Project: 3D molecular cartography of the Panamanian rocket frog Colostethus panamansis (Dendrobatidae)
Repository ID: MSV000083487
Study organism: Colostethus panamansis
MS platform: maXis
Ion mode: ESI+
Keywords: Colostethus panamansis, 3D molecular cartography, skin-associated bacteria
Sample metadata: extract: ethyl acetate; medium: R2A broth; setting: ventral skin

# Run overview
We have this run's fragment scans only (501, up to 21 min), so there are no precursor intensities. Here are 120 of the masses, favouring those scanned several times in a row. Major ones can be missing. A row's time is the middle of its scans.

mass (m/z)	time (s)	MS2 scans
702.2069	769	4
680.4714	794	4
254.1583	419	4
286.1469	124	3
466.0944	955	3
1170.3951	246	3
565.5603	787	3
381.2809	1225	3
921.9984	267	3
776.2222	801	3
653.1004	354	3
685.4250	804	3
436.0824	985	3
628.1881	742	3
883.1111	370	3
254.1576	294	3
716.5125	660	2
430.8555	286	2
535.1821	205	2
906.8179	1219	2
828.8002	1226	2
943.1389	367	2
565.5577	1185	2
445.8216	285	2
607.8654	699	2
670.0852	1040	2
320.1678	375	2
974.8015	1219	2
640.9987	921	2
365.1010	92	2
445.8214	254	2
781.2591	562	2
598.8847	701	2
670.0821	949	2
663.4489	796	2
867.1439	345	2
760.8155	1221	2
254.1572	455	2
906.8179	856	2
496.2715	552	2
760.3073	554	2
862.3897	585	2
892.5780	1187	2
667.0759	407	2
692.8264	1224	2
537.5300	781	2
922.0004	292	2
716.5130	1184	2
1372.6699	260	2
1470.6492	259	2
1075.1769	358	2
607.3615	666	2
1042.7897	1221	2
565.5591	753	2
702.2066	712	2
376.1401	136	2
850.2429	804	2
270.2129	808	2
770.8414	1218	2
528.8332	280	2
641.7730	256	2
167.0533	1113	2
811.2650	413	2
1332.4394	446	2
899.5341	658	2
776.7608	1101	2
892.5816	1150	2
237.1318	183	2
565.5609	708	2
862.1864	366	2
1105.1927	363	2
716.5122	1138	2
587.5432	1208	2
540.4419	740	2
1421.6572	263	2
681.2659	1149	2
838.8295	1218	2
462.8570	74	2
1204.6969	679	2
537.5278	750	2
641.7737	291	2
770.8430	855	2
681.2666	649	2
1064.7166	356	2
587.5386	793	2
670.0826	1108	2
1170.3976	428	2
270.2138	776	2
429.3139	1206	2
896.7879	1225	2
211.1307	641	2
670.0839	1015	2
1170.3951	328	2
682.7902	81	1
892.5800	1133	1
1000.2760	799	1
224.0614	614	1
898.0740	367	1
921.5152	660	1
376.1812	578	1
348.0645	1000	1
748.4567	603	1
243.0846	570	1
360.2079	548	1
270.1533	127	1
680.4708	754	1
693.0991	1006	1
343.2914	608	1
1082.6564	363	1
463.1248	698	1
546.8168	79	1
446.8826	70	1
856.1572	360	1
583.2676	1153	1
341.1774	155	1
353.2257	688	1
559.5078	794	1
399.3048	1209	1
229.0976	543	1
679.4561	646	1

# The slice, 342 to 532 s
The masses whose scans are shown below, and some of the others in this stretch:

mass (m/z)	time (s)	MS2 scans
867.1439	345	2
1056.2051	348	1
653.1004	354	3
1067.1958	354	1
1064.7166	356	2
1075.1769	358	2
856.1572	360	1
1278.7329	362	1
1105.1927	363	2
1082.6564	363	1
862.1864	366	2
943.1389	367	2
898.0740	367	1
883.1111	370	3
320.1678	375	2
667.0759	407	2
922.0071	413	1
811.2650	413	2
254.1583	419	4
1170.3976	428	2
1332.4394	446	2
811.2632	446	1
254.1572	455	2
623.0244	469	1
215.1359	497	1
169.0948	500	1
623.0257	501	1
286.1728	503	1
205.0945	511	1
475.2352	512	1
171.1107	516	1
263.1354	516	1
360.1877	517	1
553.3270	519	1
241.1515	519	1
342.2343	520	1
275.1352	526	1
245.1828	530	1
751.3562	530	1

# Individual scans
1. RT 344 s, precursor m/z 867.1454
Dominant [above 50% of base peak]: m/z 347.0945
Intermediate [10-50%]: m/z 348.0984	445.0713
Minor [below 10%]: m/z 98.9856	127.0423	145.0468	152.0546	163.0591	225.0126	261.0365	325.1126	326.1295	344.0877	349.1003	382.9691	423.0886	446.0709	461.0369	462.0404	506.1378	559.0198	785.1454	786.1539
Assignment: Best ion formula, uncertain: C24H46NaO28P2+. Confidence 0.58.
Possible structures for C12H23O14P [2M+Na]+ (probability):
  maltose 1-phosphate, O=P(O)(O)OC1OC(CO)C(OC2OC(CO)C(O)C(O)C2O)C(O)C1O (0.14)
  O=P(O)(O)OC1OC(CO)C(O)C(O)C1OC1OC(CO)C(O)C(O)C1O (0.08)
  O=P(O)(O)OC1OC(COC2OC(CO)C(O)C(O)C2O)C(O)C(O)C1O (0.04)
  something else (0.74)

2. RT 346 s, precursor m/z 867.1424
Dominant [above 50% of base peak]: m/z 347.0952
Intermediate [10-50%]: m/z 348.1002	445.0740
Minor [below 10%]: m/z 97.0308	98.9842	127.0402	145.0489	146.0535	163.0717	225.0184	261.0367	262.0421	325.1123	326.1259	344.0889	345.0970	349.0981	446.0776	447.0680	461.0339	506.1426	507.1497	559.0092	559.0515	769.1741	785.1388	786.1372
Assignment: Best ion formula, uncertain: C24H46NaO28P2+. Confidence 0.58.
Possible structures for C12H23O14P [2M+Na]+ (probability):
  maltose 1-phosphate, O=P(O)(O)OC1OC(CO)C(OC2OC(CO)C(O)C(O)C2O)C(O)C1O (0.14)
  O=P(O)(O)OC1OC(CO)C(O)C(O)C1OC1OC(CO)C(O)C(O)C1O (0.08)
  O=P(O)(O)OC1OC(COC2OC(CO)C(O)C(O)C2O)C(O)C(O)C1O (0.04)
  something else (0.74)

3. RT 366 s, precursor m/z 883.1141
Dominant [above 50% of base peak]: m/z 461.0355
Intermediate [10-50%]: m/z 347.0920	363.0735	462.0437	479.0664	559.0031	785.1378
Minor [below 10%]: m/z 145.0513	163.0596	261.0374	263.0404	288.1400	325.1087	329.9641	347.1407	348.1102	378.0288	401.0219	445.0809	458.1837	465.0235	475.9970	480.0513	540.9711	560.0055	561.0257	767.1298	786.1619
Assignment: Losses from the precursor: H3PO4 to 785.1378, C12H20O10 to 559.0031.

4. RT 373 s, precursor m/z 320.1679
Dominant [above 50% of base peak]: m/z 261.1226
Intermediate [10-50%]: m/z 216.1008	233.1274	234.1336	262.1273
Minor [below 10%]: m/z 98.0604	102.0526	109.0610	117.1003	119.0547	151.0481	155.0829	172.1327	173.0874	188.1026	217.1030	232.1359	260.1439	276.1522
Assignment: [M+H]+ of C15H21N5O3; a weak lead is N=C(N)NCCCC1NC(=O)C(Cc2ccc(O)cc2)NC1=O or something close to it. Confidence 0.65.
Peak assignments:
  261.1226: C14H17N2O3+
  234.1336: C11H16N5O+
  233.1274: C13H17N2O2+
  216.1008: C13H14NO2+
  188.1026: C7H14N3O3+
  172.1327: C9H18NO2+
  155.0829: C7H11N2O2+
  109.0610: C2H9N2O3+
  98.0604: C5H8NO+

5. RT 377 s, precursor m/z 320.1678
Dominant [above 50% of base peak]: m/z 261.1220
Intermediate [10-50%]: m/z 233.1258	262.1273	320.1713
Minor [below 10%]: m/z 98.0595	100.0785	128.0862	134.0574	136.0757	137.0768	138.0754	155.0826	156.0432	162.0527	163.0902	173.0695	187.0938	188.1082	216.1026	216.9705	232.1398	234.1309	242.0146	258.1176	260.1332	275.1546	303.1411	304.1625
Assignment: [M+H]+ of C15H21N5O3; a weak lead is N=C(N)NCCCC1NC(=O)C(Cc2ccc(O)cc2)NC1=O or something close to it. Confidence 0.66.
Peak assignments:
  320.1713: C15H22N5O3+ (precursor)
  261.1220: C14H17N2O3+
  233.1258: C13H17N2O2+
  232.1398: C8H18N5O3+
  216.1026: C13H14NO2+
  155.0826: C7H11N2O2+
  136.0757: C8H10NO+
  134.0574: C3H8N3O3+
  98.0595: C5H8NO+

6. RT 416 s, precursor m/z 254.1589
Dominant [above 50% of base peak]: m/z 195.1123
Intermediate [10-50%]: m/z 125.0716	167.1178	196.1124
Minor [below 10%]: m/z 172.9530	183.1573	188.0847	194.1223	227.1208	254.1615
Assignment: Best ion formula, uncertain: C11H20N5O2+. This scan alone may not settle the call. Confidence 0.58.
Possible structures for C11H19N5O2 [M+H]+ (probability):
  Verpacamide A, NC(N)=NCCCC1NC(=O)C2CCCN2C1=O (0.32)
  something else (0.68)
Peak assignments:
  254.1615: C11H20N5O2+ (precursor)
  195.1123: C10H15N2O2+
  167.1178: C9H15N2O+
  125.0716: C6H9N2O+

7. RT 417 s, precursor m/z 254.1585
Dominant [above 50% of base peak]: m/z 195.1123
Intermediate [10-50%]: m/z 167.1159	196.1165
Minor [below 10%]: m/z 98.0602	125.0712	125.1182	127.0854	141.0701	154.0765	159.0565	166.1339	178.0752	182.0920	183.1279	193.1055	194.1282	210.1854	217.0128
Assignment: Likely formula C11H19N5O2 ([M+H]+, ion C11H20N5O2+). This scan alone may not settle the call. Confidence 0.73.
Possible structures for C11H19N5O2 [M+H]+ (probability):
  Verpacamide A, NC(N)=NCCCC1NC(=O)C2CCCN2C1=O (0.47)
  something else (0.53)
Peak assignments:
  195.1123: C10H15N2O2+
  166.1339: C9H16N3+
  125.0712: C6H9N2O+
  98.0602: C5H8NO+

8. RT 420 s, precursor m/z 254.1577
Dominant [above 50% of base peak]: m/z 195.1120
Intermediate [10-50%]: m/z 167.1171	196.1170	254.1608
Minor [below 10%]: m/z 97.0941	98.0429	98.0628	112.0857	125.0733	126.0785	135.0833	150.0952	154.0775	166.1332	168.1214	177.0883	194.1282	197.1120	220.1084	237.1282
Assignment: Ranked ion formulas (unconfirmed): C10H24NO6+ 0.09.

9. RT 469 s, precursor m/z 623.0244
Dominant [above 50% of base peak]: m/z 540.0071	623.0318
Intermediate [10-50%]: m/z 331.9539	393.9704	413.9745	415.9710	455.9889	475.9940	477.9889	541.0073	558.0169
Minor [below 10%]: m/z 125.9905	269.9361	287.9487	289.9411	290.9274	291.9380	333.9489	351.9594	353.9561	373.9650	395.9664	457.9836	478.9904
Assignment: Reads as inorganic or metal-containing ion. Confidence 0.80.

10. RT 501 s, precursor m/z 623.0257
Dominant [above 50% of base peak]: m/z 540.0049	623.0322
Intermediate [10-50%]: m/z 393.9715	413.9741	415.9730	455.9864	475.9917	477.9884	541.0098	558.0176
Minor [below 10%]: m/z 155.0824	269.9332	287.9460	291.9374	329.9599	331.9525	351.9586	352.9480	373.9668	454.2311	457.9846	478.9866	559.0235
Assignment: Reads as inorganic or metal-containing ion. Confidence 0.80.

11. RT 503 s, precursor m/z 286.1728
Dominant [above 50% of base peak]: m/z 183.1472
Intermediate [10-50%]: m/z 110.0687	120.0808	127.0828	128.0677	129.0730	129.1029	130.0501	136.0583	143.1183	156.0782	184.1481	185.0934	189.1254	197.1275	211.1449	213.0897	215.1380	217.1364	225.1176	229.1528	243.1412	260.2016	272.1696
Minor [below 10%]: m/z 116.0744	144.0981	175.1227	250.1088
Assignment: Likely formula C13H23N3O4 ([M+H]+, ion C13H24N3O4+). This scan alone may not settle the call. Confidence 0.85.
Possible structures for C13H23N3O4 [M+H]+ (probability):
  Gly-Pro-Ile, CCC(C)C(NC(=O)C1CCCN1C(=O)CN)C(=O)O (0.12)
  Gly-Pro-Leu, CC(C)CC(NC(=O)C1CCCN1C(=O)CN)C(=O)O (0.06)
  something else (0.82)
Peak assignments:
  229.1528: C11H21N2O3+
  215.1380: C10H19N2O3+
  211.1449: C11H19N2O2+
  197.1275: C10H17N2O2+
  185.0934: C8H13N2O3+
  183.1472: C10H19N2O+
  175.1227: C11H15N2+
  143.1183: C7H15N2O+
  130.0501: C5H8NO3+
  129.1029: C6H13N2O+
  120.0808: C8H10N+

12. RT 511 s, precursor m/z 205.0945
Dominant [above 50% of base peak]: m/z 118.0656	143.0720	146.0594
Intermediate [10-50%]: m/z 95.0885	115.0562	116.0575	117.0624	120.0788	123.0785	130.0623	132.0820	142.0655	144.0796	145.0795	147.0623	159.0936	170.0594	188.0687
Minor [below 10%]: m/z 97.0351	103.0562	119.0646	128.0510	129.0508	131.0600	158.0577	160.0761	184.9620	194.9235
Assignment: [M+H]+ of C11H12N2O2; best candidate, uncertain: Tryptophan, NC(Cc1c[nH]c2ccccc12)C(=O)O. Confidence 0.70. Class: Indoles and derivatives.
Possible structures for C11H12N2O2 [M+H]+ (probability):
  Tryptophan, NC(Cc1c[nH]c2ccccc12)C(=O)O (0.70)
  something else (0.30)
Peak assignments:
  188.0687: C11H10NO2+
  170.0594: C11H8NO+
  160.0761: C10H10NO+
  159.0936: C10H11N2+
  146.0594: C9H8NO+
  144.0796: C10H10N+
  142.0655: C10H8N+
  132.0820: C9H10N+
  131.0600: C8H7N2+
  128.0510: C9H6N+
  118.0656: C8H8N+

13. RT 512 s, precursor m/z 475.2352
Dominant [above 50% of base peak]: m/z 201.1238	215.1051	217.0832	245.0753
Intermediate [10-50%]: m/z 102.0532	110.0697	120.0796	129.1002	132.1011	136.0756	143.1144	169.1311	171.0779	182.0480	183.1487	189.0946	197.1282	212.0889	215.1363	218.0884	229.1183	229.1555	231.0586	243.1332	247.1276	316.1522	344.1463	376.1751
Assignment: Low-mass fragments fit 102.0532 C4H8NO2+.

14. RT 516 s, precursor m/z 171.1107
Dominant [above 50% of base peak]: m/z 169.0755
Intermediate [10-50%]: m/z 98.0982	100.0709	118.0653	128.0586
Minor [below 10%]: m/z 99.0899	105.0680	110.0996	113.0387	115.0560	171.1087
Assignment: Low-mass fragments fit 99.0899 C5H11N2+, 98.0982 C6H12N+.

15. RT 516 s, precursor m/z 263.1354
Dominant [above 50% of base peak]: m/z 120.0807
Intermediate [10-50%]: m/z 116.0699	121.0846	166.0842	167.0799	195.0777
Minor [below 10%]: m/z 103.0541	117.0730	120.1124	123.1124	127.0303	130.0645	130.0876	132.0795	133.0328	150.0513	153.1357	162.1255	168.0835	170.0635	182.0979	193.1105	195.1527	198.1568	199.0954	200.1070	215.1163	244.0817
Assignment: Ranked ion formulas (unconfirmed): C9H19N4O5+ 0.70. The first would be C9H18N4O5 as [M+H]+. If C9H19N4O5+: fragments: 215.1163 C8H15N4O3+, 167.0799 C8H11N2O2+, 150.0513 C3H8N3O4+, 130.0876 C6H12NO2+, 120.1124 C4H14N3O+, 120.0807 C8H10N+, 116.0699 C5H10NO2+.

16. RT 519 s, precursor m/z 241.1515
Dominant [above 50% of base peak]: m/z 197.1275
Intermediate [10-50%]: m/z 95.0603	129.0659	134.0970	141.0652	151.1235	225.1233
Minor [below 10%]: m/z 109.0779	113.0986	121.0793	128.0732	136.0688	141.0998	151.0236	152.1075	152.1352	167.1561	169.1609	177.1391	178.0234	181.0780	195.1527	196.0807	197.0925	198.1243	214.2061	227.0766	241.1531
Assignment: Low-mass fragments fit 151.1235 C9H15N2+, 109.0779 C6H9N2+.

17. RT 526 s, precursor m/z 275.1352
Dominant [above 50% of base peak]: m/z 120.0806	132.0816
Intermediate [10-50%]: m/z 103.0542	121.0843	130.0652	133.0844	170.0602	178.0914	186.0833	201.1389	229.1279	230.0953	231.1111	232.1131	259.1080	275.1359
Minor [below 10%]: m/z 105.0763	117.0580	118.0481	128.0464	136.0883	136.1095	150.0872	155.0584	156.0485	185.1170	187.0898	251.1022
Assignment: Losses from the precursor: CH2O2 to 229.1279. Low-mass fragments fit 118.0481 C4H8NO3+. Ranked ion formulas (unconfirmed): C10H19N4O5+ 0.27.

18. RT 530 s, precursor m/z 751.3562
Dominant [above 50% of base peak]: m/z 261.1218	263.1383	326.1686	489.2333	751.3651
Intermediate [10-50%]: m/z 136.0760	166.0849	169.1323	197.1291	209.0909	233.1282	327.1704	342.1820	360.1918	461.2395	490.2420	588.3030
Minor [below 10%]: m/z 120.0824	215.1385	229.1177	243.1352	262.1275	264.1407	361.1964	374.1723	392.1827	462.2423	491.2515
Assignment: Likely CC(C)C(NC(=O)C1CCCN1C(=O)C(N)Cc1ccc(O)cc1)C(=O)NC(CCC(=O)O)C(=O)N1CCCC1C(=O)NC(Cc1ccccc1)C(=O)O or a close isomer (C38H50N6O10, [M+H]+). Confidence 0.77. Class: Carboxylic acids and derivatives.
Peak assignments:
  751.3651: C38H51N6O10+ (precursor)
  263.1383: C14H19N2O3+
  233.1282: C13H17N2O2+
  215.1385: C10H19N2O3+
  209.0909: C10H13N2O3+
  197.1291: C10H17N2O2+
  136.0760: C8H10NO+
  120.0824: C8H10N+

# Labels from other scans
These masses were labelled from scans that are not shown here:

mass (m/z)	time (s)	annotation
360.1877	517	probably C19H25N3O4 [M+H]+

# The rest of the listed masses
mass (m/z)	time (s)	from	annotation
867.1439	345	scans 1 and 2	tentatively C24H46NaO28P2+
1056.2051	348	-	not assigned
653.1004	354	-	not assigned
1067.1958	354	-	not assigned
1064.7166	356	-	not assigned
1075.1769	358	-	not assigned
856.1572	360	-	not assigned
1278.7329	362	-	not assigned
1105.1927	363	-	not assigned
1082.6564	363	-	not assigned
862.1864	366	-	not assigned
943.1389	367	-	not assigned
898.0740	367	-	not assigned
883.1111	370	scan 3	not assigned
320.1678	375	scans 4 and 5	tentatively N=C(N)NCCCC1NC(=O)C(Cc2ccc(O)cc2)NC1=O or an isomer, C15H21N5O3 [M+H]+
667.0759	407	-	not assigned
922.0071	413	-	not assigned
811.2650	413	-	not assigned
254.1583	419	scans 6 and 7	probably C11H19N5O2 [M+H]+
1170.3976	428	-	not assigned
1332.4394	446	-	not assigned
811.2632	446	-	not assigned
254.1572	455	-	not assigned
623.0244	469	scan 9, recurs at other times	probably an inorganic or metal-containing ion (perhaps background, or a peak's tail)
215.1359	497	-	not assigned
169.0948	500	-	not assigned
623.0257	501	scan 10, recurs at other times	probably an inorganic or metal-containing ion (perhaps background, or a peak's tail)
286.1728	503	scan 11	probably C13H23N3O4 [M+H]+
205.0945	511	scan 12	tentatively Tryptophan, C11H12N2O2 [M+H]+
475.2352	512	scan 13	not assigned
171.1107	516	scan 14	not assigned
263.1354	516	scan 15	not assigned
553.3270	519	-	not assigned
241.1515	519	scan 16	not assigned
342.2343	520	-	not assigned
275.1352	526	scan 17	not assigned
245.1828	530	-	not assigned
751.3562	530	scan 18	likely CC(C)C(NC(=O)C1CCCN1C(=O)C(N)Cc1ccc(O)cc1)C(=O)NC(CCC(=O)O)C(=O)N1CCCC1C(=O)NC(Cc1ccccc1)C(=O)O or an isomer, C38H50N6O10 [M+H]+